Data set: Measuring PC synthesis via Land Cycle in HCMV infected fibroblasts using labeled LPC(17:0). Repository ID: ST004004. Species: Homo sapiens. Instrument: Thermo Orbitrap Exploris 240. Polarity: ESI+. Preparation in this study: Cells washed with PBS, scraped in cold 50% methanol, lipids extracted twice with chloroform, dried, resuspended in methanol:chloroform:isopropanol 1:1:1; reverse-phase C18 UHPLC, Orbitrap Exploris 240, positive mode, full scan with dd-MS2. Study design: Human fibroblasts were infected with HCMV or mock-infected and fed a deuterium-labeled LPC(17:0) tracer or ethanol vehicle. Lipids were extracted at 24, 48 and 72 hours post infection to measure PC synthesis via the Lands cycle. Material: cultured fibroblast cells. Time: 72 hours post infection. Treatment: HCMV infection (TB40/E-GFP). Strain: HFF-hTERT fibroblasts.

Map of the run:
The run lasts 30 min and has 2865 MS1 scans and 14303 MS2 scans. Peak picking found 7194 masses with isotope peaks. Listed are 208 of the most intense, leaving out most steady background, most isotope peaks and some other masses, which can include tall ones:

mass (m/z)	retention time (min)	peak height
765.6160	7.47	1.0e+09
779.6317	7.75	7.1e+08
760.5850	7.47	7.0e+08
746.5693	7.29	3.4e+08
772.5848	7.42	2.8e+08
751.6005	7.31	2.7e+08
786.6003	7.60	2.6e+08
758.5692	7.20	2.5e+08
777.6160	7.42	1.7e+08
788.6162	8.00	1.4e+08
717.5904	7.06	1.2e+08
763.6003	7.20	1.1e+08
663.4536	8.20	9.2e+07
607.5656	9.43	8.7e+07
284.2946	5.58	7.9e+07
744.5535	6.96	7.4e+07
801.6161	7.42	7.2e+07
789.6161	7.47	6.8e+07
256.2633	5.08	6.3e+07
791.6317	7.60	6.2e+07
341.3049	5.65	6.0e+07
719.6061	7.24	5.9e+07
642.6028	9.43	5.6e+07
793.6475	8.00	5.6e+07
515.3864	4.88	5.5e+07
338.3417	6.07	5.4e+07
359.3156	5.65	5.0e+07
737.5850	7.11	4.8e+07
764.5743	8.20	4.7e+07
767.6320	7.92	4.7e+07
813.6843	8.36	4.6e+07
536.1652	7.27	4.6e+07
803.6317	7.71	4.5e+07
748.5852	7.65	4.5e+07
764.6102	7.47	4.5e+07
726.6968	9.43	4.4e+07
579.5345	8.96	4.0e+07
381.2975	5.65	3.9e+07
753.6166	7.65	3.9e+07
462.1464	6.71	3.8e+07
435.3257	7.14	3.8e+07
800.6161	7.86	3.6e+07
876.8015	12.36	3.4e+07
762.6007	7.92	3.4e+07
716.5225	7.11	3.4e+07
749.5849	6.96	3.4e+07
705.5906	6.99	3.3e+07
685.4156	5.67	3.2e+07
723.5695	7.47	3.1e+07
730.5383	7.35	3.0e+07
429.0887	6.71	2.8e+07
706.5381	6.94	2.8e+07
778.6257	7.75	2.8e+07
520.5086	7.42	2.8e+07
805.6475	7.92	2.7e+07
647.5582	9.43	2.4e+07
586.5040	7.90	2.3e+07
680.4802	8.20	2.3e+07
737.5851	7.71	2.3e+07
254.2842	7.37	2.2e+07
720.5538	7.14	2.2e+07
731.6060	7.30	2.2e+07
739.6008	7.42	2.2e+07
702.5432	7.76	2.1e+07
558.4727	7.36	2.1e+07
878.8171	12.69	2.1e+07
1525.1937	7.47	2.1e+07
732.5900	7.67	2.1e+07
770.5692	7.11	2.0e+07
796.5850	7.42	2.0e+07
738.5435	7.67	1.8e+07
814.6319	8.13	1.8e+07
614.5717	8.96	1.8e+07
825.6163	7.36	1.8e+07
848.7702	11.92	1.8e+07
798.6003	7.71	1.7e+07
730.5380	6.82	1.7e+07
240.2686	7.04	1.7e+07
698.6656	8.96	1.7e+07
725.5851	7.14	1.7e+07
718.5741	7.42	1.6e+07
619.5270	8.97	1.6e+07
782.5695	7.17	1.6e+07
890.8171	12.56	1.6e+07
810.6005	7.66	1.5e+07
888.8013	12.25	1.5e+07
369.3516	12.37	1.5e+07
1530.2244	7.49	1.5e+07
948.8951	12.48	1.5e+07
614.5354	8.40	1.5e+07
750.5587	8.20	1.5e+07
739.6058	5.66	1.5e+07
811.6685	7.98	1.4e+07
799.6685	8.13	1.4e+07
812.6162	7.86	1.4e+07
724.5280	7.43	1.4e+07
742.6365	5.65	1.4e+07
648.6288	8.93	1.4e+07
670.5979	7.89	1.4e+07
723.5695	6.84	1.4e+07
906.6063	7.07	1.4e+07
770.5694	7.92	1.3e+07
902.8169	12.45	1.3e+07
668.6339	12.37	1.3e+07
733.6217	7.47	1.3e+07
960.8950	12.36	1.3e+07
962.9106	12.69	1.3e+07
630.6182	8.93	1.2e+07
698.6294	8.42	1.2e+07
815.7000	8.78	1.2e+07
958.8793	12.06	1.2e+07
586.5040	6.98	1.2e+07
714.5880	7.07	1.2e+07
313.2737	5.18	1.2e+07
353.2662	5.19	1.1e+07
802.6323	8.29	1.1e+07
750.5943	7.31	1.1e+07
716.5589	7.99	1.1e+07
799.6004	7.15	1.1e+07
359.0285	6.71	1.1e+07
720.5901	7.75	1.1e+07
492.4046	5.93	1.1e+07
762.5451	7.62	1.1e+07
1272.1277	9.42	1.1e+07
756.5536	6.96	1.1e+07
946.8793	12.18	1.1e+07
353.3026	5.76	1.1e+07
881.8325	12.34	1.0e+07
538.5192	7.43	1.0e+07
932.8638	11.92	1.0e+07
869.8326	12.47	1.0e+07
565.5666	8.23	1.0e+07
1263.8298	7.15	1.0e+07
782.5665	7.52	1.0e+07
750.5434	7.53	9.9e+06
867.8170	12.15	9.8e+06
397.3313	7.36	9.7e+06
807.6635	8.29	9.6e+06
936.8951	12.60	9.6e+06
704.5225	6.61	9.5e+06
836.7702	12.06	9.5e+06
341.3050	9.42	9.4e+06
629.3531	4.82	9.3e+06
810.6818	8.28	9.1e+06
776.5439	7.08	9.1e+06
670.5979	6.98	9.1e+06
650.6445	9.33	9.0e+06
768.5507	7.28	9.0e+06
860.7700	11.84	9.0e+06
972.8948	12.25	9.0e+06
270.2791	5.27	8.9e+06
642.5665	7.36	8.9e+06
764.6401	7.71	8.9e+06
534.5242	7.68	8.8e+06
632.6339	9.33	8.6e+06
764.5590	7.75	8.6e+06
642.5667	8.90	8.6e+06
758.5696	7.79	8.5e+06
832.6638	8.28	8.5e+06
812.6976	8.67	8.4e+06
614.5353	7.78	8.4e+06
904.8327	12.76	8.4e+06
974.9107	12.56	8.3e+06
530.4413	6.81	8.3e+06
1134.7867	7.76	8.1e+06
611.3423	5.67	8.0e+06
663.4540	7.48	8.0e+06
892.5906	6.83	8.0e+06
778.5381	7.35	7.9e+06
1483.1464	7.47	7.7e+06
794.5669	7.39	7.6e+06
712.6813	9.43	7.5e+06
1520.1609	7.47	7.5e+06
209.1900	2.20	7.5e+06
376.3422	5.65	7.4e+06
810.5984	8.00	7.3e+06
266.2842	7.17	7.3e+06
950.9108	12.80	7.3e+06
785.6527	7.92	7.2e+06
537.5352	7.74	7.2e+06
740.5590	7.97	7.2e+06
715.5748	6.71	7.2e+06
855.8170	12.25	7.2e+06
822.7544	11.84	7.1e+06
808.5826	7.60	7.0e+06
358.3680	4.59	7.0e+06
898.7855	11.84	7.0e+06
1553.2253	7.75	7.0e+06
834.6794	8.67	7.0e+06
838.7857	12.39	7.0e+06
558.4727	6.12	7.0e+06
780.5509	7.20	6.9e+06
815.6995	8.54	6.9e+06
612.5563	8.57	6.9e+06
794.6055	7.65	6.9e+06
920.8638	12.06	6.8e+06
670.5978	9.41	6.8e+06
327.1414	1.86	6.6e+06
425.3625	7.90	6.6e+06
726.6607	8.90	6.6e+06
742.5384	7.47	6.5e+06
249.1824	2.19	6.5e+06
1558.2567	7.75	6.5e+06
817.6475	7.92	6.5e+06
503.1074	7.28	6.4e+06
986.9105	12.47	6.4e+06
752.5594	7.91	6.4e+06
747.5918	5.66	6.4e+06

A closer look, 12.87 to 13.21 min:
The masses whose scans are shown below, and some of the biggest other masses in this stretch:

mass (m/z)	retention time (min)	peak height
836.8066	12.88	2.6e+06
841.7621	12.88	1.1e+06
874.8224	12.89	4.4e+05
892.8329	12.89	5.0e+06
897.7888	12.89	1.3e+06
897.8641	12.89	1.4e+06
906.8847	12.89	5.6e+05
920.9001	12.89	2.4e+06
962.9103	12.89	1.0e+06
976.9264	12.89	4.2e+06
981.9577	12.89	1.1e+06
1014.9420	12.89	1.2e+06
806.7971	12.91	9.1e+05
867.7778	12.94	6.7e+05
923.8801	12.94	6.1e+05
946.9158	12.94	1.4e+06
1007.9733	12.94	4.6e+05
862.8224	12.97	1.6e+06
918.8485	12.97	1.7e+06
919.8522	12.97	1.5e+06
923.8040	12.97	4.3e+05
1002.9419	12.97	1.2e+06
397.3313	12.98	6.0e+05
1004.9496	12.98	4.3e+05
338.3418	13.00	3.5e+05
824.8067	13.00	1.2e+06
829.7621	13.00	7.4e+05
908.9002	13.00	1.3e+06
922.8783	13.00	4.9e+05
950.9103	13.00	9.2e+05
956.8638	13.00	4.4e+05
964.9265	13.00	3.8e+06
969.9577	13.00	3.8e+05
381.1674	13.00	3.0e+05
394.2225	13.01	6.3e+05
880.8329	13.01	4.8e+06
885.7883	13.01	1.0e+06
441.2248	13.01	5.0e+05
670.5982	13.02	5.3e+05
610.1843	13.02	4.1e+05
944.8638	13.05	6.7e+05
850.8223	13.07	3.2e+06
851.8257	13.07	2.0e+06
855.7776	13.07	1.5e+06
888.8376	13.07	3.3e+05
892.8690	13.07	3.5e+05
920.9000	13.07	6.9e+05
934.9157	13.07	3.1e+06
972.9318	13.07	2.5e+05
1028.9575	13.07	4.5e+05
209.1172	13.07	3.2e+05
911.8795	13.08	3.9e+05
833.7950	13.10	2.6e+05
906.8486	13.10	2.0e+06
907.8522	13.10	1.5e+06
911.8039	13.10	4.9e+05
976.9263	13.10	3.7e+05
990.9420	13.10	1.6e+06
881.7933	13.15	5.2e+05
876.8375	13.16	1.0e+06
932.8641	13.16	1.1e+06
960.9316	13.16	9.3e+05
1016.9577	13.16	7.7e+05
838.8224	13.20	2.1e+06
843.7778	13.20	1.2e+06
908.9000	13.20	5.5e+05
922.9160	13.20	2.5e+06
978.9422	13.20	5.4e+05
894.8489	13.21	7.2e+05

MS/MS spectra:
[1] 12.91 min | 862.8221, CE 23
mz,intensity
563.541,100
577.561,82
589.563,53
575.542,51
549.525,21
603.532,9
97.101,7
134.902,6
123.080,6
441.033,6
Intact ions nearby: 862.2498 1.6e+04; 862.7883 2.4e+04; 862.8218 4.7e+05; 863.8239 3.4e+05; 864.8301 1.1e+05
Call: Best ion formula, uncertain: C55H108NO5+.

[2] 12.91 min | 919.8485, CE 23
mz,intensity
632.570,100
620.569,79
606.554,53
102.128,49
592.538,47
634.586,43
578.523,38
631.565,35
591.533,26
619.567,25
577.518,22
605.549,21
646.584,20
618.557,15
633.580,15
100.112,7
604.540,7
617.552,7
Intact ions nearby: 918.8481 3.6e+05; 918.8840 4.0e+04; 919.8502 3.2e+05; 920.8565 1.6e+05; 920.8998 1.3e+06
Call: Composition C58H112NO6+; not identified further. The selected precursor is its M+1 isotope peak.

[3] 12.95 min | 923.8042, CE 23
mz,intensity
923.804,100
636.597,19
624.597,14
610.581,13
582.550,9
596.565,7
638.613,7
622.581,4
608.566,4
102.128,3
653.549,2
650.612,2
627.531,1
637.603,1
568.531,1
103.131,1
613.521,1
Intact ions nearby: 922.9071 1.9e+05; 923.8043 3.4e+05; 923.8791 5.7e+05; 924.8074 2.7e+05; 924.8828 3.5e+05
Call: Composition C58H108NaO6+; not identified further. Another ion of the same compound would help confirm this. The spectrum may be mixed.

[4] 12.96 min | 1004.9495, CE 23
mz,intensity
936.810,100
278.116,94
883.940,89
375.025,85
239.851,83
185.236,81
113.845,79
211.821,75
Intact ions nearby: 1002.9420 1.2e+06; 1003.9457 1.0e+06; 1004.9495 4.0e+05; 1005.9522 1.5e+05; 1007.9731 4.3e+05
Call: Best ion formula, uncertain: C64H124NO6+. The selected precursor is its M+2 isotope peak.

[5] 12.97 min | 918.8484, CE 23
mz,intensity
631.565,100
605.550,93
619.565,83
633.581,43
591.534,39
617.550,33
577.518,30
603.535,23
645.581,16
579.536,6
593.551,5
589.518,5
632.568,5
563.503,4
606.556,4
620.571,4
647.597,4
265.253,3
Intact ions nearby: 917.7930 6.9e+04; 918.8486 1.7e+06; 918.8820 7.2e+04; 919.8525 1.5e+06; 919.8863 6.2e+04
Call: Lipid: TG 55:2 (C58H108O6, [M+NH4]+). Only the total of carbons and double bonds is known.
Assigned peaks: m/z 645.581 C42H77O4+; m/z 633.581 C41H77O4+; m/z 631.565 C41H75O4+; m/z 619.565 C40H75O4+; m/z 617.550 C40H73O4+; m/z 605.550 C39H73O4+; m/z 603.535 C39H71O4+; m/z 593.551 C38H73O4+; m/z 591.534 C38H71O4+; m/z 589.518 C38H69O4+; m/z 579.536 C37H71O4+; m/z 577.518 C37H69O4+; m/z 563.503 C36H67O4+

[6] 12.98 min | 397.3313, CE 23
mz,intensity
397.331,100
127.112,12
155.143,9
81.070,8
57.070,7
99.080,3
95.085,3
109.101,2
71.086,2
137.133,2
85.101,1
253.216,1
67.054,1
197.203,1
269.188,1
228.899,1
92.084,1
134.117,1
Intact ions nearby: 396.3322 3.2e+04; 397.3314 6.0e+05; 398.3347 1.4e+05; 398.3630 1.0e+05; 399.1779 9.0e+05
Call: Composition C24H45O4+; not identified further. Possibly formed in the source. Confidence 0.99.
Assigned peaks: m/z 397.331 precursor; m/z 253.216 C16H29O2+; m/z 155.143 C10H19O+; m/z 137.133 C10H17+; m/z 127.112 C8H15O+; m/z 109.101 C8H13+; m/z 99.080 C6H11O+; m/z 95.085 C7H11+; m/z 85.101 C6H13+; m/z 81.070 C6H9+; m/z 71.086 C5H11+; m/z 67.054 C5H7+; m/z 57.070 C4H9+

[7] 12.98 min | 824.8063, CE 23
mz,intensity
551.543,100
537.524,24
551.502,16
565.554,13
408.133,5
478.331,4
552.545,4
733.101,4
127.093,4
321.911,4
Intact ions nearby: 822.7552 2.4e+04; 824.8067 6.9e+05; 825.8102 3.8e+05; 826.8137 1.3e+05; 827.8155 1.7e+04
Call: Composition C52H106NO5+; not identified further. A better scan would help confirm this.

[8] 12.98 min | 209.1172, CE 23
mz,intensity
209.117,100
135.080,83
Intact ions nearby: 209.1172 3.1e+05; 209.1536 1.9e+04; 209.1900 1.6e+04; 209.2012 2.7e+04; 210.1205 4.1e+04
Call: Composition C12H17O3+; not identified further. Confidence 0.96.
Assigned peaks: m/z 209.117 precursor; m/z 135.080 C9H11O+ (C3H6O2 lost)

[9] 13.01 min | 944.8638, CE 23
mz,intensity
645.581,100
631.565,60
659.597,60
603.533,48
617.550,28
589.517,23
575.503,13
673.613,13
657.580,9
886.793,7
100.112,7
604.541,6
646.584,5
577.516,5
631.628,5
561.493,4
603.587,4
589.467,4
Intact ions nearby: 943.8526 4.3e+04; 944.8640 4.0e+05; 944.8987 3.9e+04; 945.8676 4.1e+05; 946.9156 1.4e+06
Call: C60H114NO6+; most likely C60H110O6 as [M+NH4]+. No structure assigned. Confidence 0.98.
Assigned peaks: m/z 673.613 C44H81O4+; m/z 659.597 C43H79O4+; m/z 657.580 C43H77O4+; m/z 645.581 C42H77O4+; m/z 631.565 C41H75O4+; m/z 617.550 C40H73O4+; m/z 603.533 C39H71O4+; m/z 589.517 C38H69O4+; m/z 575.503 C37H67O4+

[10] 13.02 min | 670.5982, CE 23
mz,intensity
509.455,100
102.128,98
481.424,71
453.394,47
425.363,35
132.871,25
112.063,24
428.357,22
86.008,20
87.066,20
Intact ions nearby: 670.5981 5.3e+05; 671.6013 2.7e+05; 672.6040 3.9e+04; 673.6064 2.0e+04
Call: Composition C40H80NO6+; not identified further. Confidence 0.99.
Assigned peaks: m/z 509.455 C32H61O4+; m/z 481.424 C30H57O4+; m/z 453.394 C28H53O4+; m/z 425.363 C26H49O4+

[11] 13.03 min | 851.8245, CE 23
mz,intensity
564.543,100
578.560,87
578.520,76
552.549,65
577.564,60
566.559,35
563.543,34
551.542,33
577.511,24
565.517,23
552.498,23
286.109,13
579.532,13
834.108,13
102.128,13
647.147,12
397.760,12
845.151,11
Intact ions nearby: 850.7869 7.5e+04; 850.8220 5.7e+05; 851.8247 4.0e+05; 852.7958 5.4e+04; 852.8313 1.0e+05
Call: Best ion formula, uncertain: C54H108NO5+. The selected precursor is its M+1 isotope peak.

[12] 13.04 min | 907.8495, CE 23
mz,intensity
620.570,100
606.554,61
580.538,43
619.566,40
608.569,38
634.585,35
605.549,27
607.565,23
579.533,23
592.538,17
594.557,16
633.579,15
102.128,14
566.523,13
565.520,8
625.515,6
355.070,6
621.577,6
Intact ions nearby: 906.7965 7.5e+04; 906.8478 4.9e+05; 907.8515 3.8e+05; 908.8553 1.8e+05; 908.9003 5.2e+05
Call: Composition C57H112NO6+; not identified further. The selected precursor is its M+1 isotope peak.

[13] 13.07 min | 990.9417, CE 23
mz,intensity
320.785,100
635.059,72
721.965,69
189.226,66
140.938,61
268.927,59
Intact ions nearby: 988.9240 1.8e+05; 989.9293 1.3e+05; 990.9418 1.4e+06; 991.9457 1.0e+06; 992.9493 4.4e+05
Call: Best ion formula, uncertain: C63H124NO6+. A better scan would help confirm this. Some main peaks are unassigned, so the spectrum may be mixed.

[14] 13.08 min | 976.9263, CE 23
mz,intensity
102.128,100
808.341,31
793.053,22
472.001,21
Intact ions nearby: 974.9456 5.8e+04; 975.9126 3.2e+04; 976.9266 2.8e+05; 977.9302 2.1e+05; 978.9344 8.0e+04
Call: Best ion formula, uncertain: C62H122NO6+. Confidence 0.82.

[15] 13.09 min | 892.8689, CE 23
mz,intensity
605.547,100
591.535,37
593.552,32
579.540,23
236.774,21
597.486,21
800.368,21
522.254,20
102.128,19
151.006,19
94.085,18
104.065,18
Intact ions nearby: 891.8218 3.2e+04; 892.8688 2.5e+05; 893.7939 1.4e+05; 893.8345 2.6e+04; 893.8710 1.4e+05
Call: Best ion formula, uncertain: C57H114NO5+. Some main peaks are unassigned, so the spectrum may be mixed.

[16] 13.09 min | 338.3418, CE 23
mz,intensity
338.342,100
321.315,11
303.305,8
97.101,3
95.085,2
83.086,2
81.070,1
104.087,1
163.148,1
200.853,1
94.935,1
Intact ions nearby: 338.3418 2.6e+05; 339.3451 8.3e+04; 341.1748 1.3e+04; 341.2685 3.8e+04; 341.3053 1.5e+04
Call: Composition C22H44NO+; not identified further. Confidence 1.00.
Assigned peaks: m/z 338.342 precursor; m/z 321.315 C22H41O+ (NH3 lost); m/z 303.305 C22H39+ (H2O + NH3 lost); m/z 163.148 C12H19+; m/z 97.101 C7H13+; m/z 95.085 C7H11+; m/z 83.086 C6H11+; m/z 81.070 C6H9+

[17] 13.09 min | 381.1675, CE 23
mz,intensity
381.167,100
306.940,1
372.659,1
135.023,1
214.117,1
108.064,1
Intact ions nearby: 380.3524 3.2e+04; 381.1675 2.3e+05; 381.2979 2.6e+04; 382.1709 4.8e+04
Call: Best ion formula, uncertain: C21H26NaO5+. Another ion of the same compound would help confirm this.

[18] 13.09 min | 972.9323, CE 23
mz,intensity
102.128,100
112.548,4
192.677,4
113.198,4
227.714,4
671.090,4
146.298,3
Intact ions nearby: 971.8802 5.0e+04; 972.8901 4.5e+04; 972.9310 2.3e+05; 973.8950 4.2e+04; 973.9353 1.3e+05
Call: Best ion formula, uncertain: C63H122NO5+. Another ion of the same compound would help confirm this. Confidence 0.56.
Assigned peaks: m/z 102.128 C6H16N+

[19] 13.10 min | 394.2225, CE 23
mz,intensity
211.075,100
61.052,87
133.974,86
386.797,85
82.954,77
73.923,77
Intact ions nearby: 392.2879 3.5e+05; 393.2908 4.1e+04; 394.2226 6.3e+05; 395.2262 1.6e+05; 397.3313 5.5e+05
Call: Best ion formula, uncertain: C21H32NO6+. Another ion of the same compound would help confirm this.

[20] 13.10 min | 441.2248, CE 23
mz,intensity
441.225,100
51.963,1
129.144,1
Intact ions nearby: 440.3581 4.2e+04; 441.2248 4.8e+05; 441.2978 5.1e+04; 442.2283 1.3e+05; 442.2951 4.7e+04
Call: Best ion formula, uncertain: C24H34NaO6+. Another ion of the same compound would help confirm this.

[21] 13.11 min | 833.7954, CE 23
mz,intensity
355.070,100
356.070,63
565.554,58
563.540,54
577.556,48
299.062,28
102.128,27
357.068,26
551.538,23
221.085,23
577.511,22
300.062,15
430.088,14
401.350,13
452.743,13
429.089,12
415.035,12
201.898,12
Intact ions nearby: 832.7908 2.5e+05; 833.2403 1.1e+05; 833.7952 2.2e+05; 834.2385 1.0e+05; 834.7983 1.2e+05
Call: Best ion formula, uncertain: C54H105O5+.

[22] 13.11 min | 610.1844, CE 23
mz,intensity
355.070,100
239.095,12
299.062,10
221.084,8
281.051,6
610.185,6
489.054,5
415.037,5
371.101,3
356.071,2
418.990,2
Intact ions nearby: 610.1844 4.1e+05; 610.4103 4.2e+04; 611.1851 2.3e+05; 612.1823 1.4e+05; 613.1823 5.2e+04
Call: Likely siloxane background ion. Confidence 0.95.

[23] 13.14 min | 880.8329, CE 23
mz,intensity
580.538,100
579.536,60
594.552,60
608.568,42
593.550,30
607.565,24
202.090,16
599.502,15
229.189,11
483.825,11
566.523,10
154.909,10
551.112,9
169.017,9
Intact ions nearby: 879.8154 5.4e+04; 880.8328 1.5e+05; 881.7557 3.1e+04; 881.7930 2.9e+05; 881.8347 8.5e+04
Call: triacylglycerol; TG 52:0; C55H106O6; [M+NH4]+.
Assigned peaks: m/z 607.565 C39H75O4+; m/z 593.550 C38H73O4+; m/z 579.536 C37H71O4+

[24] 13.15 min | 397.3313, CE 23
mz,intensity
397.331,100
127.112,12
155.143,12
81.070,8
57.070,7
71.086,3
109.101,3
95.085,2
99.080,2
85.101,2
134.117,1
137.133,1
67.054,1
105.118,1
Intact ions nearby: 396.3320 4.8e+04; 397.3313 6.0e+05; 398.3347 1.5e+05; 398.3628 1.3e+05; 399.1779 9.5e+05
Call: Composition C24H45O4+; not identified further. Possibly formed in the source. Confidence 0.99.
Assigned peaks: m/z 397.331 precursor; m/z 155.143 C10H19O+; m/z 137.133 C10H17+; m/z 127.112 C8H15O+; m/z 109.101 C8H13+; m/z 99.080 C6H11O+; m/z 95.085 C7H11+; m/z 85.101 C6H13+; m/z 81.070 C6H9+; m/z 71.086 C5H11+; m/z 67.054 C5H7+; m/z 57.070 C4H9+

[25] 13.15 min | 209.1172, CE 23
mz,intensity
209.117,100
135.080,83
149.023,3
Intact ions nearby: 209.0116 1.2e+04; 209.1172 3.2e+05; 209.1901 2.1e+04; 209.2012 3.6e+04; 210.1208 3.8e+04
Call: Composition C12H17O3+; not identified further. Confidence 0.99.
Assigned peaks: m/z 209.117 precursor; m/z 135.080 C9H11O+ (C3H6O2 lost)

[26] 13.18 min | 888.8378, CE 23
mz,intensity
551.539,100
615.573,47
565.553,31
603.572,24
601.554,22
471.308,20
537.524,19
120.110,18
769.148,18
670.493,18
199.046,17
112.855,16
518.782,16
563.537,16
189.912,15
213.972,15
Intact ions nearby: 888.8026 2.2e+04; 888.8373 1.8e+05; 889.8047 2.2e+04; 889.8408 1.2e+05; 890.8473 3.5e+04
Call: Best ion formula, uncertain: C57H110NO5+.

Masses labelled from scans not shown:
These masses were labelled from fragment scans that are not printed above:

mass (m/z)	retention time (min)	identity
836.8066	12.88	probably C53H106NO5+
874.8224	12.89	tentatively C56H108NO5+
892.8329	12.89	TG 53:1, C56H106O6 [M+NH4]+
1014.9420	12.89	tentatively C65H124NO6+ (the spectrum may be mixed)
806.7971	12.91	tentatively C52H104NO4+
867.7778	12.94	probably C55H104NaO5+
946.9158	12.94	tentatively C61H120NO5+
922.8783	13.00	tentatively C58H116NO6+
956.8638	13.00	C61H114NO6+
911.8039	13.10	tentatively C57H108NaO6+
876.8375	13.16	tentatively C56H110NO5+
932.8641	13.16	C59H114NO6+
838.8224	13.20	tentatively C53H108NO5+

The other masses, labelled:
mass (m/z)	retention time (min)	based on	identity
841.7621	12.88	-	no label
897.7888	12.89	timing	probably [M+Na]+ of the molecule that gives 892.8329 (TG 53:1)
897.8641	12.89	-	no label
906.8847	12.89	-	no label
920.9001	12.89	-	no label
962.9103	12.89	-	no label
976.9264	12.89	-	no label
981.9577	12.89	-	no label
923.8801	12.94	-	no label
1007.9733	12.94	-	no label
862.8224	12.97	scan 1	tentatively C55H108NO5+
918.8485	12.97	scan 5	TG 55:2, C58H108O6 [M+NH4]+
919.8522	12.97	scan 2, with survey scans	probably an isotope peak of 918.8485
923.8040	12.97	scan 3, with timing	probably [M+Na]+ of the molecule that gives 918.8485 (TG 55:2)
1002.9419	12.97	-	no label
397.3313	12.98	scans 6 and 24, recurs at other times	C24H45O4+ (perhaps background, or a peak's tail)
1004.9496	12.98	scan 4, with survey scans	probably an isotope peak of 1002.9419
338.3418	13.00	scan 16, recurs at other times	C22H44NO+ (perhaps background, or a peak's tail)
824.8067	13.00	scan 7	probably C52H106NO5+
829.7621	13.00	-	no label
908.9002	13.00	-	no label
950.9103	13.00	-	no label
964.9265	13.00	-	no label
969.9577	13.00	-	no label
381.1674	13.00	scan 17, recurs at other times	tentatively C21H26NaO5+ (perhaps background, or a peak's tail)
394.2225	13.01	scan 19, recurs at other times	tentatively C21H32NO6+ (perhaps background, or a peak's tail)
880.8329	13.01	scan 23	TG 52:0, C55H106O6 [M+NH4]+
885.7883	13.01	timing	probably [M+Na]+ of the molecule that gives 880.8329 (TG 52:0)
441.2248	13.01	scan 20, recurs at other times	tentatively C24H34NaO6+ (perhaps background, or a peak's tail)
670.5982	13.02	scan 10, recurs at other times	C40H80NO6+ (perhaps background, or a peak's tail)
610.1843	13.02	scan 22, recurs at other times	probably a siloxane background ion (perhaps background, or a peak's tail)
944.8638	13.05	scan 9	probably C60H110O6 [M+NH4]+
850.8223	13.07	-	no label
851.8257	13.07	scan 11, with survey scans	probably an isotope peak of 850.8223
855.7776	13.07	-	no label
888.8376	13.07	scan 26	tentatively C57H110NO5+
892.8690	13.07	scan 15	tentatively C57H114NO5+ (the spectrum may be mixed)
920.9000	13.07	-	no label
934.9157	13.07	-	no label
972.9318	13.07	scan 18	tentatively C63H122NO5+
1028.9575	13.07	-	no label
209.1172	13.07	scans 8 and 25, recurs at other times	C12H17O3+ (perhaps background, or a peak's tail)
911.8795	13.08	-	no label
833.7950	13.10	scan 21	tentatively C54H105O5+
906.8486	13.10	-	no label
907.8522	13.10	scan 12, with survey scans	probably an isotope peak of 906.8486
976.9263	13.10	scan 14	tentatively C62H122NO6+
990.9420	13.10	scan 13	tentatively C63H124NO6+ (the spectrum may be mixed)
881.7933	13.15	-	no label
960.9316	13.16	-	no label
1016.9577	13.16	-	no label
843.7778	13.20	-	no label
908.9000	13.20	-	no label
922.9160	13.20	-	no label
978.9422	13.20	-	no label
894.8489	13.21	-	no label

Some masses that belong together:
- At 12.89 min, 2 masses probably come from one molecule, TG 53:1 (C56H106O6): 892.8329 [M+NH4]+ and 897.7888 [M+Na]+.
- At 12.97 min, 2 masses probably come from one molecule, TG 55:2 (C58H108O6): 918.8485 [M+NH4]+ and 923.8040 [M+Na]+.
- At 13.01 min, 2 masses probably come from one molecule, TG 52:0 (C55H106O6): 880.8329 [M+NH4]+ and 885.7883 [M+Na]+.